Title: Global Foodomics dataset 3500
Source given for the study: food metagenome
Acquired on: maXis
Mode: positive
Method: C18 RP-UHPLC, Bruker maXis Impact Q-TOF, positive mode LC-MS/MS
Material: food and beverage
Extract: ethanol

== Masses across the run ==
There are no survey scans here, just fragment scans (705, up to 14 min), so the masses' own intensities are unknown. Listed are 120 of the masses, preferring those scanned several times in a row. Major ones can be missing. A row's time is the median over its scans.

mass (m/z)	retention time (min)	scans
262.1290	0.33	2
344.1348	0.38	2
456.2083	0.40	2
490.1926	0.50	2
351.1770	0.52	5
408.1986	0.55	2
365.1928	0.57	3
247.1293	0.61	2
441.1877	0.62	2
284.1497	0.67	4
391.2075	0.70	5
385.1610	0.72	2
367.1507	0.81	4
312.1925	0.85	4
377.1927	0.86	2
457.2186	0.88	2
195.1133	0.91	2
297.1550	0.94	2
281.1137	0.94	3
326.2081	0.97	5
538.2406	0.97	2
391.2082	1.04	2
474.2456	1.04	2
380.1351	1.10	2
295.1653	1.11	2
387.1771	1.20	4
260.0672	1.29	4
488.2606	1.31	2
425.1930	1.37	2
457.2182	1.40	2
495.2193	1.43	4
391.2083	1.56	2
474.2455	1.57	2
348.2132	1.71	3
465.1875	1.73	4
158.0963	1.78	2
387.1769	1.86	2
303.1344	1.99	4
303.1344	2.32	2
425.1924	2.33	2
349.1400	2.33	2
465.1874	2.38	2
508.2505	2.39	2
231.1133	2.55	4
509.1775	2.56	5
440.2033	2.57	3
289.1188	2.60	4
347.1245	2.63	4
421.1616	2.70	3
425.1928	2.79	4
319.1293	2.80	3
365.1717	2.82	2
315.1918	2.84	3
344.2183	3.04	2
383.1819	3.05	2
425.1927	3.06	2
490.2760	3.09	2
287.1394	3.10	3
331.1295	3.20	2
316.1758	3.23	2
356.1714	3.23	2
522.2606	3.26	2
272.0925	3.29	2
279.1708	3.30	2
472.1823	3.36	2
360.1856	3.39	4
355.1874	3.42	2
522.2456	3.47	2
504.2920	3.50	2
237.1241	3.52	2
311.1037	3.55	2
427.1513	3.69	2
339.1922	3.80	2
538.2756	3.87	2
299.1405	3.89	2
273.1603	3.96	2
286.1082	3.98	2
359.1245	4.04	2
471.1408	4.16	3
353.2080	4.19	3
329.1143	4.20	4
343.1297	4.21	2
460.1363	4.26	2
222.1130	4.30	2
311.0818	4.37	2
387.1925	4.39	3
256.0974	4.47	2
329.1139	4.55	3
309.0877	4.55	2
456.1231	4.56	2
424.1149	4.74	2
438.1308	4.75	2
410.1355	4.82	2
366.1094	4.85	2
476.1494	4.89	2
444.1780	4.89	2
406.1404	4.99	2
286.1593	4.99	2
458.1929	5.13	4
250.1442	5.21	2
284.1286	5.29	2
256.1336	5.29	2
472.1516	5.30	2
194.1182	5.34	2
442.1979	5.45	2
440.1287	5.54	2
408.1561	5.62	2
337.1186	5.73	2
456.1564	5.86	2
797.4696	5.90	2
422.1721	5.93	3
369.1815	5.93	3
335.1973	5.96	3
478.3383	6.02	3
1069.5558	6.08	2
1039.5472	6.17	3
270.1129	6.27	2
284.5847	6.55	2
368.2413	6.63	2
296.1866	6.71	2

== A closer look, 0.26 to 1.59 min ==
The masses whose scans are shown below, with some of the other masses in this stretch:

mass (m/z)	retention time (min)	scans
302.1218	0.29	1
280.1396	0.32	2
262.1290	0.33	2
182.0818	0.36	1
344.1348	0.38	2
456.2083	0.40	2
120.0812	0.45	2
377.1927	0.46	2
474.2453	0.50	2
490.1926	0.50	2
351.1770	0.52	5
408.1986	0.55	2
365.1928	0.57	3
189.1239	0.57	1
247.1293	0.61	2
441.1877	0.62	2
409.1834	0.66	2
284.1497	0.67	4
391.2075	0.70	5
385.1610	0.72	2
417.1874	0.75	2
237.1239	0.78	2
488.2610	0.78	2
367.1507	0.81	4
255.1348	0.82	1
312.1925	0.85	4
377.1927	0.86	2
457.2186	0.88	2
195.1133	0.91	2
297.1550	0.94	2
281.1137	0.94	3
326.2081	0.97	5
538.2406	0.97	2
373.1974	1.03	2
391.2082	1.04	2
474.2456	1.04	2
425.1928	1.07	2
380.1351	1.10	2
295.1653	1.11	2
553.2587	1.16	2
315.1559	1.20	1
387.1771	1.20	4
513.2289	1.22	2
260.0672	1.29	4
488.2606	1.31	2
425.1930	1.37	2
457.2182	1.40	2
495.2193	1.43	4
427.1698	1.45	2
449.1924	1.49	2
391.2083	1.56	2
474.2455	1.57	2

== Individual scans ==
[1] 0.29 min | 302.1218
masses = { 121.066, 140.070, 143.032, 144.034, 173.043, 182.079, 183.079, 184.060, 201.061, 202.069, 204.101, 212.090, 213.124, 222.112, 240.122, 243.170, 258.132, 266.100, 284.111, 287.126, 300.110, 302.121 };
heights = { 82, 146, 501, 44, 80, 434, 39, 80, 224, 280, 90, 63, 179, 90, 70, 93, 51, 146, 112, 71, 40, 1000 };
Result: Likely formula C11H21NO7 ([M+Na]+, ion C11H21NNaO7+).
Peaks:
- 121.066 C8H9O+
- 143.032 C4H8NaO4+ loss of C7H13NO3
- 173.043 C5H10NaO5+ loss of C6H11NO2
- 182.079 C7H13NNaO3+ loss of C4H8O4
- 184.060 C8H10NO4+
- 202.069 C6H13NNaO5+ loss of C5H8O2
- 212.090 C8H15NNaO4+ loss of C3H6O3
- 240.122 C10H19NNaO4+ loss of CH2O3
- 258.132 C10H21NNaO5+ loss of CO2
- 284.111 C11H19NNaO6+ loss of H2O
- 302.121 C11H21NNaO7+ precursor
Ranked candidates for C11H21NO7 [M+Na]+:
- CC(C)C(NC(C=O)C(O)C(O)C(O)CO)C(=O)O (0.18)
- something else (0.82)

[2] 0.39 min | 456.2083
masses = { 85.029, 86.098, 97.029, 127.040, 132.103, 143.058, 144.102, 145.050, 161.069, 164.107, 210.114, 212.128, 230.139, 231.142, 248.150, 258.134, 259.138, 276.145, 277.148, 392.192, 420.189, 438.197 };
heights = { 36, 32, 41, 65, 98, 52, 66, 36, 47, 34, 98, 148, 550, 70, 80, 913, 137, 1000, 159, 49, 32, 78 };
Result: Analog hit: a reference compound | CC(C)CC(NC(C=O)C(O)C(O)C(O)CO)C(=O)O | [M+H]+ | delta +162.0528 | +C6H10O5. So [M+H]+ of C18H33NO12. Treat the relationship as a lead only.
Peaks:
- 85.029 C4H5O2+
- 97.029 C5H5O2+
- 127.040 C6H7O3+
- 132.103 C6H14NO2+
- 164.107 C10H14NO+
- 210.114 C11H16NO3+
- 212.128 C11H18NO3+
- 230.139 C11H20NO4+
- 248.150 C11H22NO5+
- 258.134 C12H20NO5+ loss of C6H14O7
- 276.145 C12H22NO6+ loss of C6H12O6
- 392.192 C17H30NO9+ loss of CH2O2 + H2O
- 420.189 C18H30NO10+ loss of 2 H2O
- 438.197 C18H32NO11+ loss of H2O

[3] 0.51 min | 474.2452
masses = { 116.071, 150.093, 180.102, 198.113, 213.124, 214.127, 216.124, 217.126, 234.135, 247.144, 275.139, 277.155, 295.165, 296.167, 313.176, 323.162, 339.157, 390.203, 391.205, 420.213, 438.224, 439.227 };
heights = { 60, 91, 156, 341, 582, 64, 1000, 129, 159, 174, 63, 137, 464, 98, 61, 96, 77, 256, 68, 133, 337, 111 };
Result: Likely formula C21H35N3O9 ([M+H]+, ion C21H36N3O9+).
Peaks:
- 116.071 C5H10NO2+
- 150.093 C9H12NO+
- 180.102 C10H14NO2+
- 198.113 C10H16NO3+
- 213.124 C10H17N2O3+
- 216.124 C10H18NO4+
- 234.135 C10H20NO5+
- 247.144 C14H19N2O2+
- 277.155 C15H21N2O3+ loss of C6H15NO6
- 295.165 C15H23N2O4+ loss of C6H13NO5
- 313.176 C15H25N2O5+ loss of C6H11NO4
- 323.162 C16H23N2O5+ loss of C5H13NO4
- 339.157 C16H23N2O6+ loss of C5H13NO3
- 390.203 C20H28N3O5+
- 420.213 C21H30N3O6+ loss of 3 H2O
- 438.224 C21H32N3O7+ loss of 2 H2O
Ranked candidates for C21H35N3O9 [M+H]+:
- CC(C)C(NCC(=O)C(O)C(O)C(O)CO)C(=O)N1CCCC1C(=O)N1CCCC1C(=O)O (in silico) (0.21)
- something else (0.79)

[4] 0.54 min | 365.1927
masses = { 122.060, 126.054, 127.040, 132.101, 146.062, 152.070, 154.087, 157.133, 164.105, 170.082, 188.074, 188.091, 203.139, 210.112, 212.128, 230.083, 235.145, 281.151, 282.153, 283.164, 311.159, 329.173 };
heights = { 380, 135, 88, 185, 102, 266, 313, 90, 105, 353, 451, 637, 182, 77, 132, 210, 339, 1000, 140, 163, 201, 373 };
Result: Likely formula C15H28N2O8 ([M+H]+, ion C15H29N2O8+).
Peaks:
- 122.060 C7H8NO+
- 127.040 C6H7O3+
- 154.087 C8H12NO2+
- 170.082 C8H12NO3+ loss of C7H17NO5
- 203.139 C9H19N2O3+ loss of C6H10O5
- 212.128 C11H18NO3+ loss of C4H11NO5
- 235.145 C13H19N2O2+
- 281.151 C14H21N2O4+
- 329.173 C15H25N2O6+ loss of 2 H2O
Ranked candidates for C15H28N2O8 [M+H]+:
- CC(C)CC(NC(=O)C(C)NCC(=O)C(O)C(O)C(O)CO)C(=O)O (in silico) (0.08)
- CC(C)CC(NC(=O)C(C)NC(C=O)C(O)C(O)C(O)CO)C(=O)O (in silico) (0.04)
- something else (0.88)

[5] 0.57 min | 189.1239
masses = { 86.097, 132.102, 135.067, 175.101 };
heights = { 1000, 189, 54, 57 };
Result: Likely formula C8H16N2O3 ([M+H]+, ion C8H17N2O3+). Class: Carboxylic acids and derivatives.
Peaks:
- 86.097 C5H12N+ loss of C3H5NO3
- 132.102 C6H14NO2+ loss of C2H3NO

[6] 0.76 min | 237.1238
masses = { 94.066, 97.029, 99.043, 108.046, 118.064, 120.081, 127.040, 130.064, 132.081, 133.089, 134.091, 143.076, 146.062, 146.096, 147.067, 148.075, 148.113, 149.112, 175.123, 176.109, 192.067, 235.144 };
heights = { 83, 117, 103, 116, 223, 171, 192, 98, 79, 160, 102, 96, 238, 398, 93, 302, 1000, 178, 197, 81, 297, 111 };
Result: The ion is C12H17N2O3+. This scan alone may not settle the call.
Peaks:
- 94.066 C6H8N+ loss of C6H9NO3
- 97.029 C5H5O2+ loss of C7H12N2O
- 120.081 C8H10N+ loss of C4H7NO3
- 127.040 C6H7O3+ loss of C6H10N2
- 132.081 C9H10N+ loss of C3H7NO3
- 146.096 C10H12N+ loss of C2H5NO3
- 148.113 C10H14N+ loss of C2H3NO3
- 175.123 C11H15N2+ loss of CH2O3

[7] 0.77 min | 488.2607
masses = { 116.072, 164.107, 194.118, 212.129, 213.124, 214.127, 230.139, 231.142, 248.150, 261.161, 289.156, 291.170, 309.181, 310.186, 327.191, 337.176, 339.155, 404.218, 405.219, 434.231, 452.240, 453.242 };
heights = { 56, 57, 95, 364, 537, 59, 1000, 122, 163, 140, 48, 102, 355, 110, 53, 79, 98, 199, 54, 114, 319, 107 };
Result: Likely formula C22H37N3O9 ([M+H]+, ion C22H38N3O9+).
Peaks:
- 164.107 C10H14NO+
- 194.118 C11H16NO2+
- 212.129 C11H18NO3+
- 213.124 C10H17N2O3+
- 230.139 C11H20NO4+
- 248.150 C11H22NO5+
- 261.161 C15H21N2O2+
- 309.181 C16H25N2O4+ loss of C6H13NO5
- 337.176 C17H25N2O5+ loss of C5H13NO4
- 404.218 C18H32N2O8+•
- 434.231 C22H32N3O6+ loss of 3 H2O
- 452.240 C22H34N3O7+ loss of 2 H2O
Ranked candidates for C22H37N3O9 [M+H]+:
- CC(C)CC(NCC(=O)C(O)C(O)C(O)CO)C(=O)N1CCCC1C(=O)N1CCCC1C(=O)O (in silico) (0.10)
- CCC(C)C(NCC(=O)C(O)C(O)C(O)CO)C(=O)N1CCCC1C(=O)N1CCCC1C(=O)O (in silico) (0.06)
- something else (0.84)

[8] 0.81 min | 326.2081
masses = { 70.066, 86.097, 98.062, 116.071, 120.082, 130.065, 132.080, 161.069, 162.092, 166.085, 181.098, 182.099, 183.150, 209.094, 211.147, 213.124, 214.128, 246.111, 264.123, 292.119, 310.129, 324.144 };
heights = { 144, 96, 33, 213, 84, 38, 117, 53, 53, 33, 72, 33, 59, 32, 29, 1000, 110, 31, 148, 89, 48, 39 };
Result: Tentatively Ile-Pro-Pro, CCC(C)C(N)C(=O)N1CCCC1C(=O)N1CCCC1C(=O)O or a related isomer (C16H27N3O4, [M+H]+). Class: Polypeptides.
Peaks:
- 70.066 C4H8N+
- 86.097 C5H12N+
- 116.071 C5H10NO2+
- 120.082 C8H10N+
- 132.080 C9H10N+ loss of C7H18N2O4
- 162.092 C10H12NO+ loss of C6H16N2O3
- 181.098 C9H13N2O2+ loss of C7H15NO2
- 183.150 C10H19N2O+ loss of C6H9NO3
- 213.124 C10H17N2O3+ loss of C6H11NO
Ranked candidates for C16H27N3O4 [M+H]+:
- Ile-Pro-Pro, CCC(C)C(N)C(=O)N1CCCC1C(=O)N1CCCC1C(=O)O (0.25)
- Leu-Pro-Pro, CC(C)CC(N)C(=O)N1CCCC1C(=O)N1CCCC1C(=O)O (0.19)
- something else (0.56)

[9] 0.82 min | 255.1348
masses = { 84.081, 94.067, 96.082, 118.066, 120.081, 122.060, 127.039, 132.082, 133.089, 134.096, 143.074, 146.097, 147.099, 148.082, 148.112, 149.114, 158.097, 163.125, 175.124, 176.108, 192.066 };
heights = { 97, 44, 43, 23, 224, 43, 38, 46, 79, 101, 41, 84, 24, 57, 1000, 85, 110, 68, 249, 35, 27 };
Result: Likely formula C12H18N2O4 ([M+H]+, ion C12H19N2O4+).
Peaks:
- 84.081 C5H10N+ loss of C7H9NO4
- 96.082 C6H10N+ loss of C6H9NO4
- 120.081 C8H10N+ loss of C4H9NO4
- 122.060 C7H8NO+ loss of C5H11NO3
- 134.096 C9H12N+ loss of C3H7NO4
- 146.097 C10H12N+ loss of C2H7NO4
- 148.112 C10H14N+ loss of C2H5NO4
- 158.097 C11H12N+
- 175.124 C11H15N2+ loss of CH4O4

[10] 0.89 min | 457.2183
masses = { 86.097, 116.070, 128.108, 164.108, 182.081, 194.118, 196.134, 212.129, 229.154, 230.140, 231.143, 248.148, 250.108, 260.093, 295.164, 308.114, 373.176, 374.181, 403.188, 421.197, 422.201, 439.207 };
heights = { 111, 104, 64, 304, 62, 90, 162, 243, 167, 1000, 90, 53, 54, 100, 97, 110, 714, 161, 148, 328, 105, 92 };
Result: Likely formula C21H32N2O9 ([M+H]+, ion C21H33N2O9+). Class: Carboxylic acids and derivatives.
Peaks:
- 86.097 C5H12N+
- 116.070 C5H10NO2+
- 128.108 C7H14NO+
- 164.108 C10H14NO+
- 182.081 C9H12NO3+
- 194.118 C11H16NO2+
- 196.134 C11H18NO2+
- 212.129 C11H18NO3+
- 229.154 C11H21N2O3+
- 230.140 C11H20NO4+
- 250.108 C13H16NO4+
- 308.114 C15H18NO6+ loss of C6H15NO3
- 373.176 C20H25N2O5+
- 403.188 C21H27N2O6+ loss of 3 H2O

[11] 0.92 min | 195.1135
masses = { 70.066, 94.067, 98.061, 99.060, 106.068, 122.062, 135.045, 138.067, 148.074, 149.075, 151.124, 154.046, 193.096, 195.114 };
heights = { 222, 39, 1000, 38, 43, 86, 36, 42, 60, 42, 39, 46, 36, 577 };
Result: Ion formula probably C10H15N2O2+. This scan alone may not settle the call.
Peaks:
- 70.066 C4H8N+ loss of C6H7NO2
- 98.061 C5H8NO+ loss of C5H7NO
- 195.114 C10H15N2O2+ precursor

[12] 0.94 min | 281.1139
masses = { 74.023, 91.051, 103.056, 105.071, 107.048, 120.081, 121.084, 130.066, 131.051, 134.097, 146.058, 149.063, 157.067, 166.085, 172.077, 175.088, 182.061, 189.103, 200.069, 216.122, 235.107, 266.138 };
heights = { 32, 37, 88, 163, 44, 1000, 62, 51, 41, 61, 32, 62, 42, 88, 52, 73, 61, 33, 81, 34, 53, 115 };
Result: Likely formula C13H16N2O5 ([M+H]+, ion C13H17N2O5+). Class: Carboxylic acids and derivatives. This scan alone may not settle the call.
Peaks:
- 120.081 C8H10N+ loss of C5H7NO5
- 130.066 C9H8N+ loss of C4H9NO5
- 134.097 C9H12N+ loss of C4H5NO5
- 172.077 C11H10NO+ loss of C2H7NO4
- 175.088 C10H11N2O+ loss of C3H6O4
- 182.061 C12H8NO+

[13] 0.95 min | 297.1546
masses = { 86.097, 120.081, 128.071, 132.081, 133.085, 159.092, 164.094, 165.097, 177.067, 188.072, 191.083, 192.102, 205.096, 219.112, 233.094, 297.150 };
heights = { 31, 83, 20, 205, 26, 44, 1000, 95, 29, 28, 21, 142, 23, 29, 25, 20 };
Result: Low-mass fragments fit 164.094 C7H10N5+, 132.081 C9H10N+, 120.081 C8H10N+. No formula scored well. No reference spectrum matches.

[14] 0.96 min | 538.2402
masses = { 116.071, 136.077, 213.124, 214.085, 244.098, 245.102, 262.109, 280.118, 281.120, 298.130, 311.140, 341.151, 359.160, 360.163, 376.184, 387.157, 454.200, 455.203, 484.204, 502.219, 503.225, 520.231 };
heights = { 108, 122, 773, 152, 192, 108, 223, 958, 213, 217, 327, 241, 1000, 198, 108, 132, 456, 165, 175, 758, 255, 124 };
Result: Likely formula C25H35N3O10 ([M+H]+, ion C25H36N3O10+).
Peaks:
- 116.071 C5H10NO2+
- 213.124 C10H17N2O3+
- 244.098 C14H14NO3+
- 245.102 C11H17O6+
- 280.118 C14H18NO5+
- 298.130 C14H20NO6+
- 311.140 C18H19N2O3+
- 341.151 C19H21N2O4+ loss of C6H15NO6
- 359.160 C19H23N2O5+ loss of C6H13NO5
- 376.184 C16H28N2O8+•
- 387.157 C20H23N2O6+ loss of C5H13NO4
- 502.219 C25H32N3O8+ loss of 2 H2O
- 520.231 C25H34N3O9+ loss of H2O
Ranked candidates for C25H35N3O10 [M+H]+:
- O=C(CNC(Cc1ccc(O)cc1)C(=O)N1CCCC1C(=O)N1CCCC1C(=O)O)C(O)C(O)C(O)CO (in silico) (0.21)
- something else (0.79)

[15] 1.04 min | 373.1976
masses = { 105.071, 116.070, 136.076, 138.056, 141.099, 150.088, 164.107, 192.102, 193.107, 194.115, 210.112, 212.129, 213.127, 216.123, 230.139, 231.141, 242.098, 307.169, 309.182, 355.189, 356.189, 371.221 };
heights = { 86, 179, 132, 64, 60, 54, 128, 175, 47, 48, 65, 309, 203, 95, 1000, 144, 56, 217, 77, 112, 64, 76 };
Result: Likely formula C17H28N2O7 ([M+H]+, ion C17H29N2O7+).
Peaks:
- 116.070 C5H10NO2+
- 136.076 C8H10NO+
- 138.056 C7H8NO2+
- 164.107 C10H14NO+
- 192.102 C11H14NO2+ loss of C6H15NO5
- 212.129 C11H18NO3+ loss of C6H11NO4
- 213.127 C15H17O+
- 216.123 C10H18NO4+ loss of C7H11NO3
- 230.139 C11H20NO4+ loss of C6H9NO3
- 309.182 C16H25N2O4+ loss of CH2O2 + H2O

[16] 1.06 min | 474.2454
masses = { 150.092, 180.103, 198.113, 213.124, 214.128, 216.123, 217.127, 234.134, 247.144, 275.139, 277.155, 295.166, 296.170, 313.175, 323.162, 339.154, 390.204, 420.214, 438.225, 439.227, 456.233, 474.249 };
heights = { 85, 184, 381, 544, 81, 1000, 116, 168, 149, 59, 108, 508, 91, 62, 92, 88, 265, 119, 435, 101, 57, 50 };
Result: Likely formula C21H35N3O9 ([M+H]+, ion C21H36N3O9+).
Peaks:
- 150.092 C9H12NO+
- 180.103 C10H14NO2+
- 198.113 C10H16NO3+
- 213.124 C10H17N2O3+
- 216.123 C10H18NO4+
- 234.134 C10H20NO5+
- 247.144 C14H19N2O2+
- 277.155 C15H21N2O3+ loss of C6H15NO6
- 295.166 C15H23N2O4+ loss of C6H13NO5
- 323.162 C16H23N2O5+ loss of C5H13NO4
- 390.204 C20H28N3O5+
- 420.214 C21H30N3O6+ loss of 3 H2O
- 438.225 C21H32N3O7+ loss of 2 H2O
- 474.249 C21H36N3O9+ precursor
Ranked candidates for C21H35N3O9 [M+H]+:
- CC(C)C(NCC(=O)C(O)C(O)C(O)CO)C(=O)N1CCCC1C(=O)N1CCCC1C(=O)O (in silico) (0.21)
- something else (0.79)

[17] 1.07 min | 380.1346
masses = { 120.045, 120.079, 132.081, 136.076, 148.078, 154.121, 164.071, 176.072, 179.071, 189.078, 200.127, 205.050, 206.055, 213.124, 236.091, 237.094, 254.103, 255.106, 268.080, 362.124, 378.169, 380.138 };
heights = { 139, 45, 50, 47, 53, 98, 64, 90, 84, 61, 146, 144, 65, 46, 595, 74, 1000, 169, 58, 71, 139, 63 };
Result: Ion formula probably C18H22NO8+.
Peaks:
- 120.045 C7H6NO+
- 132.081 C9H10N+
- 136.076 C8H10NO+
- 164.071 C9H10NO2+
- 176.072 C10H10NO2+
- 179.071 C10H11O3+
- 205.050 C11H9O4+ loss of C7H13NO4
- 254.103 C12H16NO5+ loss of C6H6O3
- 362.124 C18H20NO7+ loss of H2O
- 380.138 C18H22NO8+ precursor

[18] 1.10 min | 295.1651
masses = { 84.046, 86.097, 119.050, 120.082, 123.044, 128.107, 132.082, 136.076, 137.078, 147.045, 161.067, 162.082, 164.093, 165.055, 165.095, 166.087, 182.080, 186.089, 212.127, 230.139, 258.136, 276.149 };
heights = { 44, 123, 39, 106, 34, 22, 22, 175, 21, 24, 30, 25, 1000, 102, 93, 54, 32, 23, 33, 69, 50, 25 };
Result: The ion is C15H23N2O4+.

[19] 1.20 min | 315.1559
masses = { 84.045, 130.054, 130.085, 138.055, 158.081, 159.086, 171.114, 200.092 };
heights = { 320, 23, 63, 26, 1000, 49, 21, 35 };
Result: Ion formula probably C14H23N2O6+.
Peaks:
- 84.045 C4H6NO+
- 158.081 C7H12NO3+ loss of C7H11NO3

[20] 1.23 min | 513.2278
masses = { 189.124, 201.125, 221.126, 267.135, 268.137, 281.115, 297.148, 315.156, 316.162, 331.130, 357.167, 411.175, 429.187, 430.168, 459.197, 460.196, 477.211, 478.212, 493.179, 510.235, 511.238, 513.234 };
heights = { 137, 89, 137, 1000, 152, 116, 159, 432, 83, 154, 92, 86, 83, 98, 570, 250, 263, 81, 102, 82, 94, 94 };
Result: Likely formula C20H36N2O13 ([M+H]+, ion C20H37N2O13+).
Peaks:
- 189.124 C8H17N2O3+
- 201.125 C9H17N2O3+
- 267.135 C13H19N2O4+
- 281.115 C13H17N2O5+
- 315.156 C14H23N2O6+ loss of C6H14O7
- 429.187 C19H29N2O9+
- 459.197 C20H31N2O10+ loss of 3 H2O
- 513.234 C20H37N2O13+ precursor

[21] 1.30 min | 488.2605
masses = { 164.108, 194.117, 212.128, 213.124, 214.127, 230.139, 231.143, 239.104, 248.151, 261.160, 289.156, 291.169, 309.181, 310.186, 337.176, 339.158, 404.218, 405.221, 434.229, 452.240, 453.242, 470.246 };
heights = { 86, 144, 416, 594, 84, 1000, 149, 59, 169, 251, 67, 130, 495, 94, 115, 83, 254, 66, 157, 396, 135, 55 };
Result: Likely formula C22H37N3O9 ([M+H]+, ion C22H38N3O9+).
Peaks:
- 164.108 C10H14NO+
- 194.117 C11H16NO2+
- 212.128 C11H18NO3+
- 213.124 C10H17N2O3+
- 230.139 C11H20NO4+
- 239.104 C11H15N2O4+
- 248.151 C11H22NO5+
- 261.160 C15H21N2O2+
- 309.181 C16H25N2O4+ loss of C6H13NO5
- 337.176 C17H25N2O5+ loss of C5H13NO4
- 434.229 C22H32N3O6+ loss of 3 H2O
- 452.240 C22H34N3O7+ loss of 2 H2O
Ranked candidates for C22H37N3O9 [M+H]+:
- CC(C)CC(NCC(=O)C(O)C(O)C(O)CO)C(=O)N1CCCC1C(=O)N1CCCC1C(=O)O (in silico) (0.10)
- CCC(C)C(NCC(=O)C(O)C(O)C(O)CO)C(=O)N1CCCC1C(=O)N1CCCC1C(=O)O (in silico) (0.06)
- something else (0.84)

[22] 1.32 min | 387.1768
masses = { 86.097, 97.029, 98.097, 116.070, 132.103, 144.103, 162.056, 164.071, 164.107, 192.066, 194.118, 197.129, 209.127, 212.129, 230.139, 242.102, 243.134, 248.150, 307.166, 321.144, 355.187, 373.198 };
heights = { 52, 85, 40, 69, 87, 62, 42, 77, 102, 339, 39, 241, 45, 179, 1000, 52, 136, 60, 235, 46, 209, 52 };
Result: Formula candidates: C17H27N2O8+, score 0.53. Assuming C17H27N2O8+: assigned ions: 321.144 C16H21N2O5+, 307.166 C16H23N2O4+, 248.150 C11H22NO5+, 243.134 C11H19N2O4+, 242.102 C11H16NO5+, 230.139 C11H20NO4+, 212.129 C11H18NO3+, 197.129 C10H17N2O2+, 192.066 C10H10NO3+, 164.107 C10H14NO+, 164.071 C9H10NO2+, 162.056 C9H8NO2+, 144.103 C7H14NO2+, 132.103 C6H14NO2+, 116.070 C5H10NO2+, 97.029 C5H5O2+, 86.097 C5H12N+. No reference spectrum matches.

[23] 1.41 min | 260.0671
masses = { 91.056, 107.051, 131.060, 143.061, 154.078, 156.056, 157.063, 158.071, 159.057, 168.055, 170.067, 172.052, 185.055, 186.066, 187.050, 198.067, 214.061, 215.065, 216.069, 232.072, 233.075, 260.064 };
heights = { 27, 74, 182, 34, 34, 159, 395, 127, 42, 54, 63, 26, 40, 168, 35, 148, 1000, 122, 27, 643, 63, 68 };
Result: Likely formula C12H9N3O4 ([M+H]+, ion C12H10N3O4+).
Peaks:
- 131.060 C8H7N2+ loss of C4H3NO4
- 156.056 C9H6N3+ loss of C3H4O4
- 157.063 C9H7N3+•
- 158.071 C9H8N3+ loss of C3H2O4
- 186.066 C10H8N3O+ loss of C2H2O3
- 198.067 C11H8N3O+ loss of CH2O3
- 214.061 C11H8N3O2+ loss of CH2O2
- 232.072 C11H10N3O3+ loss of CO

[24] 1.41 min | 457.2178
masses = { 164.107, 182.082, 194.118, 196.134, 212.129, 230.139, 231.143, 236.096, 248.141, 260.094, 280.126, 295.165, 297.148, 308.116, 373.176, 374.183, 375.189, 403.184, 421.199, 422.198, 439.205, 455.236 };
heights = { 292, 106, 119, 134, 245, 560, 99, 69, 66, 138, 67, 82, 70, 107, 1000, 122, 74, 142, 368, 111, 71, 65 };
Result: Likely formula C21H32N2O9 ([M+H]+, ion C21H33N2O9+). Class: Carboxylic acids and derivatives.
Peaks:
- 164.107 C10H14NO+
- 182.082 C9H12NO3+
- 194.118 C11H16NO2+
- 196.134 C11H18NO2+
- 212.129 C11H18NO3+
- 230.139 C11H20NO4+
- 308.116 C18H16N2O3+•
- 373.176 C20H25N2O5+
- 374.183 C17H28NO8+ loss of C4H5NO
- 403.184 C18H29NO9+•
- 421.199 C21H29N2O7+ loss of 2 H2O

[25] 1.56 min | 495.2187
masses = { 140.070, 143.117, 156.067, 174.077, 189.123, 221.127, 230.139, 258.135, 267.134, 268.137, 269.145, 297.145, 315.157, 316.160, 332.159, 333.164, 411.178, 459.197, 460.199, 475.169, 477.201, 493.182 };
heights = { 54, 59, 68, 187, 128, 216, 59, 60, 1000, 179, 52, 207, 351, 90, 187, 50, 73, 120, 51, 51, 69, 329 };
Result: Likely formula C20H34N2O12 ([M+H]+, ion C20H35N2O12+).
Peaks:
- 156.067 C7H10NO3+
- 174.077 C7H12NO4+
- 189.123 C8H17N2O3+
- 230.139 C11H20NO4+
- 258.135 C12H20NO5+
- 267.134 C13H19N2O4+
- 297.145 C14H21N2O5+ loss of C6H14O7
- 315.157 C14H23N2O6+ loss of C6H12O6
- 332.159 C14H24N2O7+•
- 411.178 C19H27N2O8+

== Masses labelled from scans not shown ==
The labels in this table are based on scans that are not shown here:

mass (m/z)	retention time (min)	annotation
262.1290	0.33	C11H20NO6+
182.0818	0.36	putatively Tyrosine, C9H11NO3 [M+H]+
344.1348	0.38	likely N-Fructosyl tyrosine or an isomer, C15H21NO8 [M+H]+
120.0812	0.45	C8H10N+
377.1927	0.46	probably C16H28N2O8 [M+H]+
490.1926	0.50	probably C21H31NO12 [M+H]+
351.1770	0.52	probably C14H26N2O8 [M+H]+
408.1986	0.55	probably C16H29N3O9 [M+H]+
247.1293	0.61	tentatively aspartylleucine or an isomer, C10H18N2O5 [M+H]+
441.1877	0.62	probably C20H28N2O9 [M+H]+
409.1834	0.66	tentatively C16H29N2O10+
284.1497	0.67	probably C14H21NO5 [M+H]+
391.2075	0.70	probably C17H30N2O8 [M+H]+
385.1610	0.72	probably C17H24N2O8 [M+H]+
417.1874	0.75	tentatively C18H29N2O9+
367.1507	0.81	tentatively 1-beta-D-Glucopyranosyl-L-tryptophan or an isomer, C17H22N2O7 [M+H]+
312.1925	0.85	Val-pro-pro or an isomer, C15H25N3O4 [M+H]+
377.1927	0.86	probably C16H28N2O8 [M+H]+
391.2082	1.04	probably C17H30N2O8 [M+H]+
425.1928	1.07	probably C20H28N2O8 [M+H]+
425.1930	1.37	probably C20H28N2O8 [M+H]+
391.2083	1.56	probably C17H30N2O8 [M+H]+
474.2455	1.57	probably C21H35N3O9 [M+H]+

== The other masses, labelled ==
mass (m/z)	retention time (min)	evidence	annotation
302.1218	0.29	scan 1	probably C11H21NO7 [M+Na]+
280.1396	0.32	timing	probably [M+H]+ of the molecule that gives 302.1218 (C11H21NO7)
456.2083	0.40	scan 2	probably C18H33NO12 [M+H]+
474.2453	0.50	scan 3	probably C21H35N3O9 [M+H]+
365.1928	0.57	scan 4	probably C15H28N2O8 [M+H]+
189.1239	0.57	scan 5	probably C8H16N2O3 [M+H]+
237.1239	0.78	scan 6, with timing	probably [M+H-H2O]+ of the molecule that gives 255.1348 (C12H18N2O4)
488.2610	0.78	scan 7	probably C22H37N3O9 [M+H]+
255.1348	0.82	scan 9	probably C12H18N2O4 [M+H]+
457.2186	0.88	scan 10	probably C21H32N2O9 [M+H]+
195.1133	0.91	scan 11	tentatively C10H15N2O2+
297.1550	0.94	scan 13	unknown
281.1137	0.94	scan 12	probably C13H16N2O5 [M+H]+
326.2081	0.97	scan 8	tentatively Ile-Pro-Pro or an isomer, C16H27N3O4 [M+H]+
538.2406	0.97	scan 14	probably C25H35N3O10 [M+H]+
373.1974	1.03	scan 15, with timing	probably [M+H-H2O]+ of the molecule that gives 391.2082 (C17H30N2O8)
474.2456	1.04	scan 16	probably C21H35N3O9 [M+H]+
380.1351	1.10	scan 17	tentatively C18H22NO8+
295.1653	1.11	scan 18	probably C15H23N2O4+
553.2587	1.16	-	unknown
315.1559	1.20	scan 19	tentatively C14H23N2O6+
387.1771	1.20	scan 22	unknown
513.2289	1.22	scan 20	probably C20H36N2O13 [M+H]+
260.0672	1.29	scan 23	probably C12H9N3O4 [M+H]+
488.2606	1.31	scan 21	probably C22H37N3O9 [M+H]+
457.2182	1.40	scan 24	probably C21H32N2O9 [M+H]+
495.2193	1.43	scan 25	probably C20H34N2O12 [M+H]+
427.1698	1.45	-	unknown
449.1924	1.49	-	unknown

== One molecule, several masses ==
- At 0.29 min, 2 masses probably come from one molecule, C11H21NO7: 302.1218 [M+Na]+ and 280.1396 [M+H]+.
- At 0.82 min, 2 masses probably come from one molecule, C12H18N2O4: 255.1348 [M+H]+ and 237.1239 [M+H-H2O]+.
- At 1.04 min, 2 masses probably come from one molecule, C17H30N2O8: 391.2082 [M+H]+ and 373.1974 [M+H-H2O]+.